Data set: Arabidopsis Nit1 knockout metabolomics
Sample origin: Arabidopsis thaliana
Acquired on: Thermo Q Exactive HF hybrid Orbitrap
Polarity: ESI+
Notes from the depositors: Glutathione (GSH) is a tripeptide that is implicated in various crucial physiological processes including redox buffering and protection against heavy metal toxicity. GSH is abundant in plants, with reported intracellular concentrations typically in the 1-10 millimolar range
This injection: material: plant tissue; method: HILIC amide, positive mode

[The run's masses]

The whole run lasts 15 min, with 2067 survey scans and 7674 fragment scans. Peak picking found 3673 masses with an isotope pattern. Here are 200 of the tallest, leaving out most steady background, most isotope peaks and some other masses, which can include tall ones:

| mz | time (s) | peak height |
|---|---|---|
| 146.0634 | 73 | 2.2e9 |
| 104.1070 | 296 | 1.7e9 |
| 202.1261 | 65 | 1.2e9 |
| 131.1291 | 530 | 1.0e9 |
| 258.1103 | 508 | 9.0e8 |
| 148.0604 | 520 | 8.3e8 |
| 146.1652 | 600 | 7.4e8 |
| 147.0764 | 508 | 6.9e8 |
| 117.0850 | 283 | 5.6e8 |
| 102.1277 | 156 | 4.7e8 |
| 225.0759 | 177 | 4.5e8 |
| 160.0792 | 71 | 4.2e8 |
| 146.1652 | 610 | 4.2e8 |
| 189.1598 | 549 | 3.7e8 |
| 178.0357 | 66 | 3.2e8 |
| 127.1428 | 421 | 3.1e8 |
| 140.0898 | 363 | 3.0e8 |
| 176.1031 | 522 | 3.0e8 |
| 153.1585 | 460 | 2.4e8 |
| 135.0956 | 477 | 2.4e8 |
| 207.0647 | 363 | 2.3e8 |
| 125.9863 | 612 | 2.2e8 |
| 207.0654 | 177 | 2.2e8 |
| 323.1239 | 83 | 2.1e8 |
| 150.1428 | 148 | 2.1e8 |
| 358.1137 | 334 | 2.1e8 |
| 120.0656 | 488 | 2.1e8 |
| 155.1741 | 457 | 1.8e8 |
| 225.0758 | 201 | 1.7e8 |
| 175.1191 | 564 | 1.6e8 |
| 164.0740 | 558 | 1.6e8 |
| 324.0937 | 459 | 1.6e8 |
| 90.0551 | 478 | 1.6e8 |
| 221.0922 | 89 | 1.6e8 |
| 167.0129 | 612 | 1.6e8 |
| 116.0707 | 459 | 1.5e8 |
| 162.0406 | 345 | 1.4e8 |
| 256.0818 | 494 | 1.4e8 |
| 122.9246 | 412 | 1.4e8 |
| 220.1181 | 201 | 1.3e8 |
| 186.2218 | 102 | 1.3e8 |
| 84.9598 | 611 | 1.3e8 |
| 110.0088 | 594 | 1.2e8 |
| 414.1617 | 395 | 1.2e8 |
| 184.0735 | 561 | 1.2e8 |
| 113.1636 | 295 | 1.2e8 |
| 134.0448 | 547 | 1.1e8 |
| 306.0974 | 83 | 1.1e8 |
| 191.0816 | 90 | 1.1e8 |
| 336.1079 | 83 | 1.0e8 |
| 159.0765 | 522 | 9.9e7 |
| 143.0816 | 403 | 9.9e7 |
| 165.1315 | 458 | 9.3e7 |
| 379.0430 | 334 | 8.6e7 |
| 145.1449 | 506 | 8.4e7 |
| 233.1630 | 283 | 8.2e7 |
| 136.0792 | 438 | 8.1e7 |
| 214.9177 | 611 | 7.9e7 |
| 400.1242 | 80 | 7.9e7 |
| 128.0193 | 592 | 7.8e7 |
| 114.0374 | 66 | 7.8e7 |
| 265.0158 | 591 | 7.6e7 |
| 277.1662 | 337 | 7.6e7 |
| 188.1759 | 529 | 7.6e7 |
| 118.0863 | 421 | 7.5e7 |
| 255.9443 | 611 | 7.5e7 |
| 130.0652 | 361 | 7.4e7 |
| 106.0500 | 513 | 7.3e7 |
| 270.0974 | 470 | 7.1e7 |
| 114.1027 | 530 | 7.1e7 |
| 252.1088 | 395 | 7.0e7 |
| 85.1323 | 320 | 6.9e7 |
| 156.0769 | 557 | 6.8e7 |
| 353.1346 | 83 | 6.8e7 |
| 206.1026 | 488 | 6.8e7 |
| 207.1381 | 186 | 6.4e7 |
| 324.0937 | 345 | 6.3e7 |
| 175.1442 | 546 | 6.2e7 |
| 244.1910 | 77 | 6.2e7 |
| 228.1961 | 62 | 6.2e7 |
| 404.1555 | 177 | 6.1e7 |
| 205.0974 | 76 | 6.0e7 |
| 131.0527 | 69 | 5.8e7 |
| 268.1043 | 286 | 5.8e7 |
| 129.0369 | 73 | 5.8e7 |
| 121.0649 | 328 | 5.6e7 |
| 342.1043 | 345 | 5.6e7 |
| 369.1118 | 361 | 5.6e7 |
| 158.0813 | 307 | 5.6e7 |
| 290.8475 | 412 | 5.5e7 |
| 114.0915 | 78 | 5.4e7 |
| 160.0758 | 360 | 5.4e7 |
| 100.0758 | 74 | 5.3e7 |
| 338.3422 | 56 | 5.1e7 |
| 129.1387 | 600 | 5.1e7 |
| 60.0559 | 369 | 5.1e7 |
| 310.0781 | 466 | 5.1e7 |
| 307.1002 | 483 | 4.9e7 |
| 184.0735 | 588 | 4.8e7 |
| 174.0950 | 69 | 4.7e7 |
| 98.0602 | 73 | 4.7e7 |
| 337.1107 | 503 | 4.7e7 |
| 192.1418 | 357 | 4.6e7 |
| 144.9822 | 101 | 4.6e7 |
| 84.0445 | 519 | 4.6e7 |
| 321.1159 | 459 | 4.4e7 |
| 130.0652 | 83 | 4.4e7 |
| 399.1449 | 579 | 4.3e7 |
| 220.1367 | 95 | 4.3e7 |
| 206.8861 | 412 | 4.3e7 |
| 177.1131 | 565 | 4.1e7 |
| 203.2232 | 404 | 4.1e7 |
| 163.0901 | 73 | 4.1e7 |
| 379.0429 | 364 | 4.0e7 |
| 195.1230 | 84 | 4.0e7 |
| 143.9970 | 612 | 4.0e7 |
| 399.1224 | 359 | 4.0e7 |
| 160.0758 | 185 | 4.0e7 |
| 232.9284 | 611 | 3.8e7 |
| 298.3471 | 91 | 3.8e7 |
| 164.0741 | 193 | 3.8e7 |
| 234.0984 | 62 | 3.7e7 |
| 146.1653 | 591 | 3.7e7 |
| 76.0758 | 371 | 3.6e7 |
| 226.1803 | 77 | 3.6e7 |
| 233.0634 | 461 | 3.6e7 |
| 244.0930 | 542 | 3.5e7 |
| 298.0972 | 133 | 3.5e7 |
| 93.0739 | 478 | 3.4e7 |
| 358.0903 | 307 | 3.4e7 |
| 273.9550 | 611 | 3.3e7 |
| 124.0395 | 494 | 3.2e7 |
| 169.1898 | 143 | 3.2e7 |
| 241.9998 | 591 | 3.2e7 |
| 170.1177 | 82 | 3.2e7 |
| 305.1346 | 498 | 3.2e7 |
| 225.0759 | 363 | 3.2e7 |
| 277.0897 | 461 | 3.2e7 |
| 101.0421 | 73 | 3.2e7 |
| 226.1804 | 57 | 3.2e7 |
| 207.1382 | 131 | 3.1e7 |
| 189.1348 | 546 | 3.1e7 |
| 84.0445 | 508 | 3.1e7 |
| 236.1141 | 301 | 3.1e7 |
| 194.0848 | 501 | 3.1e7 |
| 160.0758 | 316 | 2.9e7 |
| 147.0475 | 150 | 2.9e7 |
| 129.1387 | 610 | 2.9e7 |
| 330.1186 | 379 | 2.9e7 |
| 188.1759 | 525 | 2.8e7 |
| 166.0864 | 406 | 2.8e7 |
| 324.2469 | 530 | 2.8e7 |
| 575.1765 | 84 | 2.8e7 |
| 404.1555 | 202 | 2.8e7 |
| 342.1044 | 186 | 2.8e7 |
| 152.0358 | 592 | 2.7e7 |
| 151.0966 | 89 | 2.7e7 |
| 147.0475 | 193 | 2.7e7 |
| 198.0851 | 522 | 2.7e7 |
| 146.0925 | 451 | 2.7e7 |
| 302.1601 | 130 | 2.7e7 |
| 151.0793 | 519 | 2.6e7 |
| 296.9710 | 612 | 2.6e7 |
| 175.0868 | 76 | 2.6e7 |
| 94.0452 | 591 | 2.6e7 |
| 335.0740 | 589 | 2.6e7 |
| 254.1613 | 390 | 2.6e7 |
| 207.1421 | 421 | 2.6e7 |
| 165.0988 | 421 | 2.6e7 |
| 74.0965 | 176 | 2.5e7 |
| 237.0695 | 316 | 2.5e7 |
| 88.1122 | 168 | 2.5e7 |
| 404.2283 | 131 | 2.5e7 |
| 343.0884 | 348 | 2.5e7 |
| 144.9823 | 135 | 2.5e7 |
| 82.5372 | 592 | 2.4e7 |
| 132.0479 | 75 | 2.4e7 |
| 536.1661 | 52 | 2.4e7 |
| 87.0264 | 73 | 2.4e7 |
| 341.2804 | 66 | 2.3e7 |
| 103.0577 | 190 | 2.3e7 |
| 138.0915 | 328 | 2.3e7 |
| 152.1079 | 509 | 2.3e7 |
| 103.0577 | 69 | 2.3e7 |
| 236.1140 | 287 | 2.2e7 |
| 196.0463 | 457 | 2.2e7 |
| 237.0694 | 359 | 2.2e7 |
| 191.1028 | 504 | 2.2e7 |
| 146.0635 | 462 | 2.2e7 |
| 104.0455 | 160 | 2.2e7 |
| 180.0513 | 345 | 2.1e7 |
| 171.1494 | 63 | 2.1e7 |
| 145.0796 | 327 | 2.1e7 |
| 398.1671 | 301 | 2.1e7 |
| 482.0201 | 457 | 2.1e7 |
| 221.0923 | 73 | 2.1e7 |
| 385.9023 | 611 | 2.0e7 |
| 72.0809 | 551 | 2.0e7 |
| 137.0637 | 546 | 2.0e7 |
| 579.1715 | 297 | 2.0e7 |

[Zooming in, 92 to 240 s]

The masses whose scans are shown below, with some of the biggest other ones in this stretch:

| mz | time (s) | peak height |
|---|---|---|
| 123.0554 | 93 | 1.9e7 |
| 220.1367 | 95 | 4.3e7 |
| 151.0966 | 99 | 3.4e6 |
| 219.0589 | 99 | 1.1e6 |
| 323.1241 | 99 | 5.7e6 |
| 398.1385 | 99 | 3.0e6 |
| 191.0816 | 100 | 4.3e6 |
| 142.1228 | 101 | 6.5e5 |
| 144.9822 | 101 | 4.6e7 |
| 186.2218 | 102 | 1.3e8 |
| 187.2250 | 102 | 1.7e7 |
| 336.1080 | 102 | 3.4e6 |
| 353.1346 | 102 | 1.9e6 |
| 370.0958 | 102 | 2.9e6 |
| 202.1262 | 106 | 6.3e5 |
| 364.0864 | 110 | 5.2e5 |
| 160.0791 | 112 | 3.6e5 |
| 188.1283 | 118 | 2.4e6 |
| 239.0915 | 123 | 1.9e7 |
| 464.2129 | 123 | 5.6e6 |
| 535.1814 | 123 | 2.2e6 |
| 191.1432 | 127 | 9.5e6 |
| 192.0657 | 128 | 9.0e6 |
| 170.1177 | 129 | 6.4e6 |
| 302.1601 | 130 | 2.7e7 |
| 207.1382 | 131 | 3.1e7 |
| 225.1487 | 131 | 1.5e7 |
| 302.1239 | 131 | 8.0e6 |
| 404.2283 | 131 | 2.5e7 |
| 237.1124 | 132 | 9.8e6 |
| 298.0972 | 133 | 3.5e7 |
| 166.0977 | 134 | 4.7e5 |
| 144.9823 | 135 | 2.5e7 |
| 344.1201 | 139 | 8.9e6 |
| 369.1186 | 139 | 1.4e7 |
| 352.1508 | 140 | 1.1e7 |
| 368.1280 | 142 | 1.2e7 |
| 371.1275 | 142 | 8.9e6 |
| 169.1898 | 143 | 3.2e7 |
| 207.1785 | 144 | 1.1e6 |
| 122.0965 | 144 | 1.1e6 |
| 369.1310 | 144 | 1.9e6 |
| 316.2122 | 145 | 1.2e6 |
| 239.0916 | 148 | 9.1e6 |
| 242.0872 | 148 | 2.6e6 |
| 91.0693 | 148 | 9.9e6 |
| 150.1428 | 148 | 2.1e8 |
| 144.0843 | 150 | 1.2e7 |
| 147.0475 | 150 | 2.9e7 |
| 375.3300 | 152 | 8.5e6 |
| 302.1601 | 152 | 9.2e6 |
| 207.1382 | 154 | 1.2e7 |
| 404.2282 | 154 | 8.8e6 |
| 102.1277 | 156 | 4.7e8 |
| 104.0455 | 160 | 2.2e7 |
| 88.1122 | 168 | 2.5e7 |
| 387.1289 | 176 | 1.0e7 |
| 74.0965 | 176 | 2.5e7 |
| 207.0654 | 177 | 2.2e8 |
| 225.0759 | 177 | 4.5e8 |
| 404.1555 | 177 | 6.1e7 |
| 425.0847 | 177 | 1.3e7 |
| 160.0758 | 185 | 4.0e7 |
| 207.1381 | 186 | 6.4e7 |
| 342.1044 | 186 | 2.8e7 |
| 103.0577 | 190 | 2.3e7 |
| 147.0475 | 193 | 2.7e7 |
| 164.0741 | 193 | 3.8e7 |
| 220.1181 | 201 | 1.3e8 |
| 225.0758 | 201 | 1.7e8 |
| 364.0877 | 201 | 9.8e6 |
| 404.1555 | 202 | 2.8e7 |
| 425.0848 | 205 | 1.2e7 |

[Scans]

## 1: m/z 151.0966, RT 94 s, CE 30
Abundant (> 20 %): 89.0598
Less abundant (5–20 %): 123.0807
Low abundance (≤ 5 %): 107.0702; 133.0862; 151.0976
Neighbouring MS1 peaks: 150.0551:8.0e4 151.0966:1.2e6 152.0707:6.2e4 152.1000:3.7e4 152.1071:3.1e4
Likely Triethylene glycol, OCCOCCOCCO (C6H14O4, [M+H]+). (p = 0.73).
Peak formulas, by exact mass:
- 89.0598 C4H9O2+ from *CCOCCO
- 151.0976 precursor
Chance of each structure for C6H14O4 [M+H]+:
- Triethylene glycol, OCCOCCOCCO (73%)
- something else (27%)

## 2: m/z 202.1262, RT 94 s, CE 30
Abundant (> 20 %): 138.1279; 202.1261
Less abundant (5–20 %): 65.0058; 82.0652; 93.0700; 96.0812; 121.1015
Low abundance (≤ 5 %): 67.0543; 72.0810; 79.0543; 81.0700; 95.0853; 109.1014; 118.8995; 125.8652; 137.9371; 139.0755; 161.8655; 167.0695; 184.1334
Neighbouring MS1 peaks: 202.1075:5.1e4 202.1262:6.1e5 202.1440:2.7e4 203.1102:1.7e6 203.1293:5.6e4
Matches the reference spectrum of 9-methanesulfinylnonanenitrile. Formula C10H19NOS, ion [M+H]+, structure CS(=O)CCCCCCCCC#N.
Peak formulas, by exact mass:
- 79.0543 C6H7+
- 81.0700 C6H9+ (loss of C4H11NOS)
- 82.0652 C5H8N+ from *CCCCC#N
- 93.0700 C7H9+
- 95.0853 C7H11+ (loss of C3H9NOS)
- 96.0812 C6H10N+ from *CCCCCC#N
- 121.1015 C9H13+
- 138.1279 C9H16N+ from *CCCCCCCCC#N
- 202.1261 precursor

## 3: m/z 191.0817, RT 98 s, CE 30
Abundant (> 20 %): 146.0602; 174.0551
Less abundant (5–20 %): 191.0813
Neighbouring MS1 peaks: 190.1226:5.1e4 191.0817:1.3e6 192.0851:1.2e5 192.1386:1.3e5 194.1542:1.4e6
Composition C10H11N2O2+; not identified further. (p = 1.00). Class: Indoles and derivatives.
Peak formulas, by exact mass:
- 146.0602 C9H8NO+ (loss of CH3NO)
- 174.0551 C10H8NO2+ (loss of NH3)
- 191.0813 precursor

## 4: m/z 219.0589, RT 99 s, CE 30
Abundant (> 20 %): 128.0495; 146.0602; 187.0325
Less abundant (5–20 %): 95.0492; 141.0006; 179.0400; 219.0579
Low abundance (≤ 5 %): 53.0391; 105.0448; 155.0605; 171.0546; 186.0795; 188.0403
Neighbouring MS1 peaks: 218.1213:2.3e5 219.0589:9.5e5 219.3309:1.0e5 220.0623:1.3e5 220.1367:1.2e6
Composition C11H11N2OS+; not identified further. (p = 0.99).
Peak formulas, by exact mass:
- 95.0492 C6H7O+ (loss of C5H4N2S)
- 128.0495 C9H6N+ (loss of C2H5NOS)
- 146.0602 C9H8NO+ (loss of C2H3NS)
- 187.0325 C10H7N2S+ (loss of CH4O)
- 219.0579 precursor

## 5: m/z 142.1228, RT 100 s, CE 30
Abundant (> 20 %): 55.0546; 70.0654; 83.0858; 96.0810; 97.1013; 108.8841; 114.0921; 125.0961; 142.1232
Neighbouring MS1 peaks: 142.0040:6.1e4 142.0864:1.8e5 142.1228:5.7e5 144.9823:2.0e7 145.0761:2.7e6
Composition C8H16NO+; not identified further. (p = 1.00).
Peak formulas, by exact mass:
- 55.0546 C4H7+ (loss of C4H9NO)
- 70.0654 C4H8N+ (loss of C4H8O)
- 83.0858 C6H11+ (loss of C2H5NO)
- 96.0810 C6H10N+ (loss of C2H6O)
- 97.1013 C7H13+ (loss of CH3NO)
- 114.0921 C6H12NO+ (loss of C2H4)
- 125.0961 C8H13O+ (loss of NH3)
- 142.1232 precursor
Chance of each structure for C8H17NO2 [M+H-H2O]+:
- Pregabalin, CC(C)CC(CN)CC(=O)O (18%)
- 3-aminooctanoic acid, CCCCCC(N)CC(=O)O (3%)
- something else (79%)

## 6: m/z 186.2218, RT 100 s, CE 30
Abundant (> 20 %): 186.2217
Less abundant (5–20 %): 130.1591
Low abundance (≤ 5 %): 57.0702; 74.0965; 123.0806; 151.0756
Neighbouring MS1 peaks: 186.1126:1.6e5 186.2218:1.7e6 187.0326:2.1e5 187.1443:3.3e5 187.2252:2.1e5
Composition C12H28N+; not identified further. (p = 1.00). Class: Organonitrogen compounds.
Peak formulas, by exact mass:
- 57.0702 C4H9+ (loss of C8H19N)
- 74.0965 C4H12N+ (loss of C8H16)
- 130.1591 C8H20N+ (loss of C4H8)
- 186.2217 precursor

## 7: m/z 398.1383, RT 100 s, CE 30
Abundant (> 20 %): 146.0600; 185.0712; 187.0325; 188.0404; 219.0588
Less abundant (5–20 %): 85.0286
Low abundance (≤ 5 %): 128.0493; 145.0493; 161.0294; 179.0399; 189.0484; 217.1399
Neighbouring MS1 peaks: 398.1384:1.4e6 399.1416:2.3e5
C17H24N3O6S+; most likely C17H20N2O6S as [M+NH4]+. No structure assigned. (p = 0.81).
Peak formulas, by exact mass:
- 85.0286 C4H5O2+
- 128.0493 C9H6N+
- 146.0600 C9H8NO+
- 185.0712 C11H9N2O+
- 187.0325 C10H7N2S+
- 188.0404 C10H8N2S+•
- 219.0588 C11H11N2OS+ (loss of C6H13NO5)

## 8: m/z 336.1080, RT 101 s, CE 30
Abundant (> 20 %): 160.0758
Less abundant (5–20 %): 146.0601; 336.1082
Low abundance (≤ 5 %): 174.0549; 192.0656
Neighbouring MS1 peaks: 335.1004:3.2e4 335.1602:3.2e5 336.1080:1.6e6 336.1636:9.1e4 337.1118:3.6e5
Composition C16H18NO7+; not identified further. (p = 0.98).
Peak formulas, by exact mass:
- 146.0601 C9H8NO+ (loss of C7H10O6)
- 160.0758 C10H10NO+ (loss of C6H8O6)
- 174.0549 C10H8NO2+ (loss of C6H10O5)
- 336.1082 precursor

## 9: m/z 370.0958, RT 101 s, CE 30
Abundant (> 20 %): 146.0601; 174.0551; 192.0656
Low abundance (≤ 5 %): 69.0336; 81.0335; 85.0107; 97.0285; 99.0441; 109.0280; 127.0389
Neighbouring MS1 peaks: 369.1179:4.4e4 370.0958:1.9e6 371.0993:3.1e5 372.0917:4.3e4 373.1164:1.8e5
C16H20NO7S+; most likely C16H19NO7S as [M+H]+. No structure assigned. (p = 0.96).
Peak formulas, by exact mass:
- 69.0336 C4H5O+
- 97.0285 C5H5O2+
- 146.0601 C9H8NO+
- 174.0551 C10H8NO2+ (loss of C6H12O5S)
- 192.0656 C10H10NO3+ (loss of C6H10O4S)

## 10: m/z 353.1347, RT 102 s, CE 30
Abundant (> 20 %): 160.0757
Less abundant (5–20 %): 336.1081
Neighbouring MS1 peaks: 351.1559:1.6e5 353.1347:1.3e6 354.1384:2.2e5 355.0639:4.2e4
Tentatively Serotonin glucuronide, NCCc1c[nH]c2ccc(OC3OC(C(=O)O)C(O)C(O)C3O)cc12 or a related isomer (C16H20N2O7, [M+H]+). (p = 0.65).
Peak formulas, by exact mass:
- 160.0757 C10H10NO+ (loss of C6H11NO6)
- 336.1081 C16H18NO7+ (loss of NH3)
Chance of each structure for C16H20N2O7 [M+H]+:
- Serotonin glucuronide, NCCc1c[nH]c2ccc(OC3OC(C(=O)O)C(O)C(O)C3O)cc12 (22%)
- something else (78%)

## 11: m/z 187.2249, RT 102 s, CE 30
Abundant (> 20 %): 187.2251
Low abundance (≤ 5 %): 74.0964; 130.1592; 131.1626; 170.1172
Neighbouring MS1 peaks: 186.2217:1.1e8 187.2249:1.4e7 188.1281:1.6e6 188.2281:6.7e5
Composition C12H28N+; not identified further. The selected precursor is its M+1 isotope peak.

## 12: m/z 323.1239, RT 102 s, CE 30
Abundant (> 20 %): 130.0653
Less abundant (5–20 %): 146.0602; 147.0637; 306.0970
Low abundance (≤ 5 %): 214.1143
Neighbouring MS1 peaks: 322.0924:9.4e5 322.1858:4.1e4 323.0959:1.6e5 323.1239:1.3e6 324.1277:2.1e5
Composition C15H19N2O6+; not identified further. (p = 0.97).
Peak formulas, by exact mass:
- 130.0653 C9H8N+ (loss of C6H11NO6)
- 146.0602 C9H8NO+ (loss of C6H11NO5)
- 306.0970 C15H16NO6+ (loss of NH3)
Chance of each structure:
- O=C1OC2C(O)COC2(O)C1(O)Cc1c[nH]c2ccccc12 as [M+NH4]+ (24%)
- NCc1cn(C2OC(C(=O)O)C(O)C(O)C2O)c2ccccc12 as [M+H]+ (in silico) (9%)
- O=C1OC2C(O)COC2(OCc2c[nH]c3ccccc23)C1O as [M+NH4]+ (5%)
- something else (62%)

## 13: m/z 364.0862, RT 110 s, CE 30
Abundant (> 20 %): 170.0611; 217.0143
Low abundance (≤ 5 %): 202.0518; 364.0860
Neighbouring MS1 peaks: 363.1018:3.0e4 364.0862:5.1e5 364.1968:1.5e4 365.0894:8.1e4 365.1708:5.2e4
Candidate ion formulas, none certain: C12H23NNaO6S2+, score 0.24.

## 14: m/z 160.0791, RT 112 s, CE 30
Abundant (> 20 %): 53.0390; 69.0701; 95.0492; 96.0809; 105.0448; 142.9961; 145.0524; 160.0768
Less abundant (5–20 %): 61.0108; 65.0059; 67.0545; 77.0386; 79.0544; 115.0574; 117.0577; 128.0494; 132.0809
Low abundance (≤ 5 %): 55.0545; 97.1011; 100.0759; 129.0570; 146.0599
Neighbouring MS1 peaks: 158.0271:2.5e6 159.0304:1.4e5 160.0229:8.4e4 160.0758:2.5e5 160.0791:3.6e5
Low-mass fragments fit 96.0809 C6H10N+, 69.0701 C5H9+, 67.0545 C5H7+, 53.0390 C4H5+. The spectrum may be mixed.

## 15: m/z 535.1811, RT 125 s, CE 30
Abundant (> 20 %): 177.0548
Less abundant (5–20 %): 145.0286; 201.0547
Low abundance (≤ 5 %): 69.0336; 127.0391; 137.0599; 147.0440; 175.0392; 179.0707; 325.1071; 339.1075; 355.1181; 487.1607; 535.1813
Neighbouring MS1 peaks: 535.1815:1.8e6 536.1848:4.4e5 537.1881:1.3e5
Composition C26H31O12+; not identified further. (p = 0.99).
Peak formulas, by exact mass:
- 145.0286 C9H5O2+
- 177.0548 C10H9O3+
- 201.0547 C12H9O3+
- 339.1075 C16H19O8+ (loss of C10H12O4)
- 535.1813 precursor

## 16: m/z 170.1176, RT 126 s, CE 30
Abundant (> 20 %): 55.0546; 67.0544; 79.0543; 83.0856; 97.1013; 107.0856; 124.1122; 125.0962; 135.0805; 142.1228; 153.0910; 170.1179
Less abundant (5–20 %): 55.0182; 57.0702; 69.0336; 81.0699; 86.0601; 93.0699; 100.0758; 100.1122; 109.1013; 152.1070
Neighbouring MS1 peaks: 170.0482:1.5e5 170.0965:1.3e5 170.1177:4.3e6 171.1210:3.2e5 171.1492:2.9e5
Composition C9H16NO2+; not identified further. (p = 1.00).
Peak formulas, by exact mass:
- 55.0182 C3H3O+ (loss of C6H13NO)
- 55.0546 C4H7+ (loss of C5H9NO2)
- 57.0702 C4H9+ (loss of C5H7NO2)
- 67.0544 C5H7+ (loss of C4H9NO2)
- 69.0336 C4H5O+ (loss of C5H11NO)
- 79.0543 C6H7+ (loss of C3H9NO2)
- 81.0699 C6H9+ (loss of C3H7NO2)
- 83.0856 C6H11+ (loss of C3H5NO2)
- 86.0601 C4H8NO+ (loss of C5H8O)
- 93.0699 C7H9+ (loss of C2H7NO2)
- 97.1013 C7H13+ (loss of C2H3NO2)
- 100.0758 C5H10NO+ (loss of C4H6O)
- 100.1122 C6H14N+ (loss of C3H2O2)
- 107.0856 C8H11+ (loss of CH5NO2)
- 109.1013 C8H13+ (loss of CH3NO2)
- 124.1122 C8H14N+ (loss of CH2O2)
- 125.0962 C8H13O+ (loss of CH3NO)
- 135.0805 C9H11O+ (loss of H2O + NH3)
- 142.1228 C8H16NO+ (loss of CO)
- 152.1070 C9H14NO+ (loss of H2O)
- 153.0910 C9H13O2+ (loss of NH3)
- 170.1179 precursor

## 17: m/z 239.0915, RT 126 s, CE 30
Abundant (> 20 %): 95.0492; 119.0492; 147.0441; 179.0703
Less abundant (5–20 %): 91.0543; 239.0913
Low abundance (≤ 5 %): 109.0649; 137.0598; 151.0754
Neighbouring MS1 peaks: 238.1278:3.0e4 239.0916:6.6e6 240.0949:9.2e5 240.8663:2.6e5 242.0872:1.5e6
Composition C12H15O5+; not identified further. (p = 1.00).
Peak formulas, by exact mass:
- 91.0543 C7H7+ (loss of C5H8O5)
- 95.0492 C6H7O+ (loss of C6H8O4)
- 119.0492 C8H7O+ (loss of C4H8O4)
- 147.0441 C9H7O2+ (loss of C3H8O3)
- 151.0754 C9H11O2+ (loss of C3H4O3)
- 179.0703 C10H11O3+ (loss of C2H4O2)
- 239.0913 precursor

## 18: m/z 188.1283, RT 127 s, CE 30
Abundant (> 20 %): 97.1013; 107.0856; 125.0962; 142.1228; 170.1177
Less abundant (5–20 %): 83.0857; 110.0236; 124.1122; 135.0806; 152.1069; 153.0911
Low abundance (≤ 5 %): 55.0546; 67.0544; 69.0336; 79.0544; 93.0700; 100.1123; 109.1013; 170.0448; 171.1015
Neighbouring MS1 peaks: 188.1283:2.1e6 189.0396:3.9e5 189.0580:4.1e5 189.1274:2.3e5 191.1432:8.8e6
C9H18NO3+; most likely C9H17NO3 as [M+H]+. No structure assigned. (p = 0.98).
Peak formulas, by exact mass:
- 55.0546 C4H7+ (loss of C5H11NO3)
- 67.0544 C5H7+ (loss of C4H11NO3)
- 79.0544 C6H7+
- 83.0857 C6H11+ (loss of C3H7NO3)
- 97.1013 C7H13+ (loss of C2H5NO3)
- 107.0856 C8H11+
- 124.1122 C8H14N+ (loss of CH2O2 + H2O)
- 125.0962 C8H13O+ (loss of CH5NO2)
- 135.0806 C9H11O+ (loss of 2 H2O + NH3)
- 142.1228 C8H16NO+ (loss of CH2O2)
- 152.1069 C9H14NO+ (loss of 2 H2O)
- 153.0911 C9H13O2+ (loss of H2O + NH3)
- 170.1177 C9H16NO2+ (loss of H2O)
Chance of each structure for C9H17NO3 [M+H]+:
- 9-amino-9-oxononanoic acid, NC(=O)CCCCCCCC(=O)O (35%)
- 8-amino-7-oxononanoic acid, CC(N)C(=O)CCCCCC(=O)O (7%)
- 8-amino-2-methyl-8-oxooctanoic acid, CC(CCCCCC(N)=O)C(=O)O (5%)
- something else (53%)

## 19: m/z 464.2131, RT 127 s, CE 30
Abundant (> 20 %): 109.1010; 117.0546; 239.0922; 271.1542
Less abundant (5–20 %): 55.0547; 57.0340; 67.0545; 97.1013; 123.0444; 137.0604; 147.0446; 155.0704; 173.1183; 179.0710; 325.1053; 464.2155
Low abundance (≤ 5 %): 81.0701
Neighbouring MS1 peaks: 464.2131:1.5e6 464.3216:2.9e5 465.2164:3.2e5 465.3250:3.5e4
Tentative composition C20H34NO11+. (p = 0.66).
Peak formulas, by exact mass:
- 55.0547 C4H7+
- 57.0340 C3H5O+
- 67.0545 C5H7+
- 81.0701 C6H9+
- 97.1013 C7H13+
- 109.1010 C8H13+
- 117.0546 C5H9O3+
- 123.0444 C7H7O2+
- 137.0604 C8H9O2+
- 147.0446 C9H7O2+
- 155.0704 C8H11O3+
- 173.1183 C9H17O3+
- 179.0710 C10H11O3+
- 239.0922 C12H15O5+
- 271.1542 C14H23O5+ (loss of C6H11NO6)
- 464.2155 precursor

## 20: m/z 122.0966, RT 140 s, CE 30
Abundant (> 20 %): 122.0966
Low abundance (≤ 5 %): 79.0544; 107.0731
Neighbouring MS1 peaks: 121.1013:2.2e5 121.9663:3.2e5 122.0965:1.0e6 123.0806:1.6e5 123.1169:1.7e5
C8H12N+; most likely C8H11N as [M+H]+. No structure assigned. A better scan would help confirm this. (p = 0.73).
Peak formulas, by exact mass:
- 79.0544 C6H7+ (loss of C2H5N)
- 107.0731 C7H9N+•
- 122.0966 precursor
Chance of each structure for C8H11N [M+H]+:
- 2,4,6-Trimethylpyridine, Cc1cc(C)nc(C)c1 (37%)
- 2,6-Xylidine, Cc1cccc(C)c1N (3%)
- something else (60%)

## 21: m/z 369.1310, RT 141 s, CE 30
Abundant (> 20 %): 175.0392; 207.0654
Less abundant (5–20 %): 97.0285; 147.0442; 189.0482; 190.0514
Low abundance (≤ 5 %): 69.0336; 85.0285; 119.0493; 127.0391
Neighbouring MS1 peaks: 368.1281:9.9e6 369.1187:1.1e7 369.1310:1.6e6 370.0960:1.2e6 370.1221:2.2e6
C16H22N3O5S+; most likely C16H18N2O5S as [M+NH4]+. No structure assigned. The selected precursor is its M+1 isotope peak. (p = 0.90) The spectrum may be mixed.

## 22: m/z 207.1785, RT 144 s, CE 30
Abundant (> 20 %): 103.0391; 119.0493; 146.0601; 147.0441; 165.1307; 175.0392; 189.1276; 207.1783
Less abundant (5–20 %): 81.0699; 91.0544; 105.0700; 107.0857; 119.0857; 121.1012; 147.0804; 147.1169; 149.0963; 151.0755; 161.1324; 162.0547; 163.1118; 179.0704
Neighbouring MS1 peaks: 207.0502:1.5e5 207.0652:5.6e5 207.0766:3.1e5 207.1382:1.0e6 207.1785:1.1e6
No annotation. The spectrum may be mixed.

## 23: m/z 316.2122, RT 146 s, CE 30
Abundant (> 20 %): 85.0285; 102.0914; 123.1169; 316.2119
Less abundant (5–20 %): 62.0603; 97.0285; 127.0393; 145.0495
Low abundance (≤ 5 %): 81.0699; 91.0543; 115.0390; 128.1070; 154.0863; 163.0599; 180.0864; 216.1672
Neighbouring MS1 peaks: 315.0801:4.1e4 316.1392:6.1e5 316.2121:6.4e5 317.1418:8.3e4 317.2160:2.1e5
C16H30NO5+; most likely C16H29NO5 as [M+H]+. No structure assigned. (p = 0.81).
Peak formulas, by exact mass:
- 62.0603 C2H8NO+
- 81.0699 C6H9+
- 85.0285 C4H5O2+
- 97.0285 C5H5O2+
- 102.0914 C5H12NO+
- 123.1169 C9H15+ (loss of C7H15NO5)
- 127.0393 C6H7O3+ (loss of C10H23NO2)
- 128.1070 C7H14NO+ (loss of C9H16O4)
- 145.0495 C6H9O4+ (loss of C10H21NO)
- 180.0864 C6H14NO5+ (loss of C10H16)
- 316.2119 precursor
Chance of each structure for C16H29NO5 [M+H]+:
- CC1(C)CC(OC(=O)CCCC(=O)O)CC(C)(C)N1CCO (in silico) (5%)
- COC(=O)CCC(=O)OCCN1C(C)(C)CC(O)CC1(C)C (3%)
- COC(=O)CCC(=O)OC1CC(C)(C)N(CCO)C(C)(C)C1 (in silico) (3%)
- something else (89%)

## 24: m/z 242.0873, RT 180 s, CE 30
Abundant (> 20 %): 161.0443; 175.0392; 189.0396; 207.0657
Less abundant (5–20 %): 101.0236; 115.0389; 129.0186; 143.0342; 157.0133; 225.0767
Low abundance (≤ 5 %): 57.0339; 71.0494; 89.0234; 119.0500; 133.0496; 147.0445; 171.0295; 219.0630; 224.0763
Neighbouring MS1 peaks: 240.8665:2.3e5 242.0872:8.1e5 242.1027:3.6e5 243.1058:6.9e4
C7H16NO8+; most likely C7H12O8 as [M+NH4]+. No structure assigned. (p = 0.99).
Peak formulas, by exact mass:
- 101.0236 C4H5O3+
- 115.0389 C5H7O3+
- 129.0186 C5H5O4+
- 143.0342 C6H7O4+
- 157.0133 C6H5O5+
- 161.0443 C6H9O5+
- 189.0396 C7H9O6+ (loss of 2 H2O + NH3)
Chance of each structure for C7H12O8 [M+NH4]+:
- 2,3,4-trihydroxy-5-methoxyhexanedioic acid, COC(C(=O)O)C(O)C(O)C(O)C(=O)O (in silico) (8%)
- 2,3,5-trihydroxy-4-methoxyhexanedioic acid, COC(C(O)C(=O)O)C(O)C(O)C(=O)O (7%)
- 3,4,5,6-tetrahydroxy-3-methoxyoxane-2-carboxylic acid, COC1(O)C(C(=O)O)OC(O)C(O)C1O (5%)
- something else (80%)

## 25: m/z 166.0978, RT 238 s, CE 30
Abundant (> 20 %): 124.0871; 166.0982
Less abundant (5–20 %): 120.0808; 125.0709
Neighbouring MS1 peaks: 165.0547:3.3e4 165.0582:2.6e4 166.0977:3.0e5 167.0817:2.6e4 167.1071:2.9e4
C8H12N3O+; most likely C8H11N3O as [M+H]+. No structure assigned. (p = 0.85).
Peak formulas, by exact mass:
- 124.0871 C6H10N3+ (loss of C2H2O)
- 125.0709 C6H9N2O+ (loss of C2H3N)
- 166.0982 precursor

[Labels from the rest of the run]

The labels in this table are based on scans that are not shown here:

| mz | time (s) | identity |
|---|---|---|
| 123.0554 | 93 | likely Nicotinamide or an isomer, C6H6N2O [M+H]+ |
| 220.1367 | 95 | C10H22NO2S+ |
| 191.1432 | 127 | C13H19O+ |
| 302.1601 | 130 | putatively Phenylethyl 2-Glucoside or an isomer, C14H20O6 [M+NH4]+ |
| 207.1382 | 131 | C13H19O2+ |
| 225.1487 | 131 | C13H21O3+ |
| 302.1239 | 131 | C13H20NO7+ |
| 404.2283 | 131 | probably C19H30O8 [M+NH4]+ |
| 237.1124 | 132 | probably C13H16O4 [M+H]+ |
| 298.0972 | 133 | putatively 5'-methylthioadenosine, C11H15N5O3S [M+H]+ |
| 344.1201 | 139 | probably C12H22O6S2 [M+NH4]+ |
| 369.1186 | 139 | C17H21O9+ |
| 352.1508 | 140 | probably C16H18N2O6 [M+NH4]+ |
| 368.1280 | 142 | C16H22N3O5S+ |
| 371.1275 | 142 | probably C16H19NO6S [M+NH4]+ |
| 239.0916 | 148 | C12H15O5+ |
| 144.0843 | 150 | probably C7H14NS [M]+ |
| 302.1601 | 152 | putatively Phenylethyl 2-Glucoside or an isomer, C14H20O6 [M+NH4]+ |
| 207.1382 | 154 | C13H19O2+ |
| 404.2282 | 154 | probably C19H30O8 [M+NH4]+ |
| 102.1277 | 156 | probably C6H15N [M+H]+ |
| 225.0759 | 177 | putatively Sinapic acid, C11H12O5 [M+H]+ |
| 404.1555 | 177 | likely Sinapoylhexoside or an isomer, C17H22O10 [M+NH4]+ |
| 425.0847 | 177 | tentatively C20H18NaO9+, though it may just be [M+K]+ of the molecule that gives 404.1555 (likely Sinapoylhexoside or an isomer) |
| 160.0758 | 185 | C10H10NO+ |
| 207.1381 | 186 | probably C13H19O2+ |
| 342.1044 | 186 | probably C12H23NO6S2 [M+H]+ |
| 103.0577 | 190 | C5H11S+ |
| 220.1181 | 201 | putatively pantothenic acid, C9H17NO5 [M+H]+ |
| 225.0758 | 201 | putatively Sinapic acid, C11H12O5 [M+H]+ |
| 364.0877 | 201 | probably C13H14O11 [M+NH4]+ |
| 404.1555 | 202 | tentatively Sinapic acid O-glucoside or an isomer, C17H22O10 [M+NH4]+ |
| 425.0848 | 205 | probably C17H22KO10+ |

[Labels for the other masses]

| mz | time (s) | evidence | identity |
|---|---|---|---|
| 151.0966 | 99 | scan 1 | likely Triethylene glycol, C6H14O4 [M+H]+, usually a lab contaminant |
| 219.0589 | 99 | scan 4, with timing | C11H11N2OS+, probably an in-source fragment of the molecule that gives 398.1385 (C17H20N2O6S) |
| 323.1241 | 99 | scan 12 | C15H19N2O6+ |
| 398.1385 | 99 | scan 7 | probably C17H20N2O6S [M+NH4]+ |
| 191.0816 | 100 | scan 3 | C10H11N2O2+ |
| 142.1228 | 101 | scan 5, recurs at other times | C8H16NO+ (perhaps background, or a peak's tail) |
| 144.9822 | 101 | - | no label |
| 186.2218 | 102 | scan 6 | C12H28N+ |
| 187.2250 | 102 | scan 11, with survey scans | probably an isotope peak of 186.2218 |
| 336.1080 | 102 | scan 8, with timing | probably [M+H-NH3]+ of the molecule that gives 353.1346 (tentatively Serotonin glucuronide or an isomer) |
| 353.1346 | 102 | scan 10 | tentatively Serotonin glucuronide or an isomer, C16H20N2O7 [M+H]+ |
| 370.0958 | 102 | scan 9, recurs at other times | probably C16H19NO7S [M+H]+ (perhaps background, or a peak's tail) |
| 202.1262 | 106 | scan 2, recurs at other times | putatively 9-methanesulfinylnonanenitrile, C10H19NOS [M+H]+ (perhaps background, or a peak's tail) |
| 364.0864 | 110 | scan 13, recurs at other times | no label (perhaps background, or a peak's tail) |
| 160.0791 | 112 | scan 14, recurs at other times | no label (perhaps background, or a peak's tail) |
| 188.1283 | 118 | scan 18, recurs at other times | probably C9H17NO3 [M+H]+ (perhaps background, or a peak's tail) |
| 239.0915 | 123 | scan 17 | C12H15O5+ |
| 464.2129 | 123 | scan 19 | tentatively C20H34NO11+ |
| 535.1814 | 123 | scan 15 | C26H31O12+ |
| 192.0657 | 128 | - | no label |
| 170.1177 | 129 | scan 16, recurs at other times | C9H16NO2+ (perhaps background, or a peak's tail) |
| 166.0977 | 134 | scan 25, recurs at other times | probably C8H11N3O [M+H]+ (perhaps background, or a peak's tail) |
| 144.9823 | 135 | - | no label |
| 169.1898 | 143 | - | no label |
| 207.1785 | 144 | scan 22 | no label |
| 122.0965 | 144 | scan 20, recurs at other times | probably C8H11N [M+H]+ (perhaps background, or a peak's tail) |
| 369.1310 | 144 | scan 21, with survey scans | probably an isotope peak of 368.1280 |
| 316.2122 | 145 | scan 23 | probably C16H29NO5 [M+H]+ |
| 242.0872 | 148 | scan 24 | probably C7H12O8 [M+NH4]+ |
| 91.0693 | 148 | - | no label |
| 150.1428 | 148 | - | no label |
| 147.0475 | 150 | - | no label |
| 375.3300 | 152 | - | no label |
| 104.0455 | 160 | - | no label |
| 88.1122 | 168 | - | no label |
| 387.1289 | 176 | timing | probably [M+H]+ of the molecule that gives 404.1555 (likely Sinapoylhexoside or an isomer) |
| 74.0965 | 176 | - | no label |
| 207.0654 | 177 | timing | probably [M+H-H2O]+ of the molecule that gives 225.0759 (putatively Sinapic acid) |
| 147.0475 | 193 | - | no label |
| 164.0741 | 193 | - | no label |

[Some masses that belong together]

- At 99 s, 2 masses probably come from one molecule, C17H20N2O6S: 398.1385 [M+NH4]+ and 219.0589 fragment.
- At 102 s, 2 masses probably come from one molecule, tentatively Serotonin glucuronide or an isomer (C16H20N2O7): 353.1346 [M+H]+ and 336.1080 [M+H-NH3]+.
- At 177 s, 2 masses probably come from one molecule, putatively Sinapic acid (C11H12O5): 225.0759 [M+H]+ and 207.0654 [M+H-H2O]+.
- At 177 s, 2 masses probably come from one molecule, likely Sinapoylhexoside or an isomer (C17H22O10): 404.1555 [M+NH4]+ and 387.1289 [M+H]+.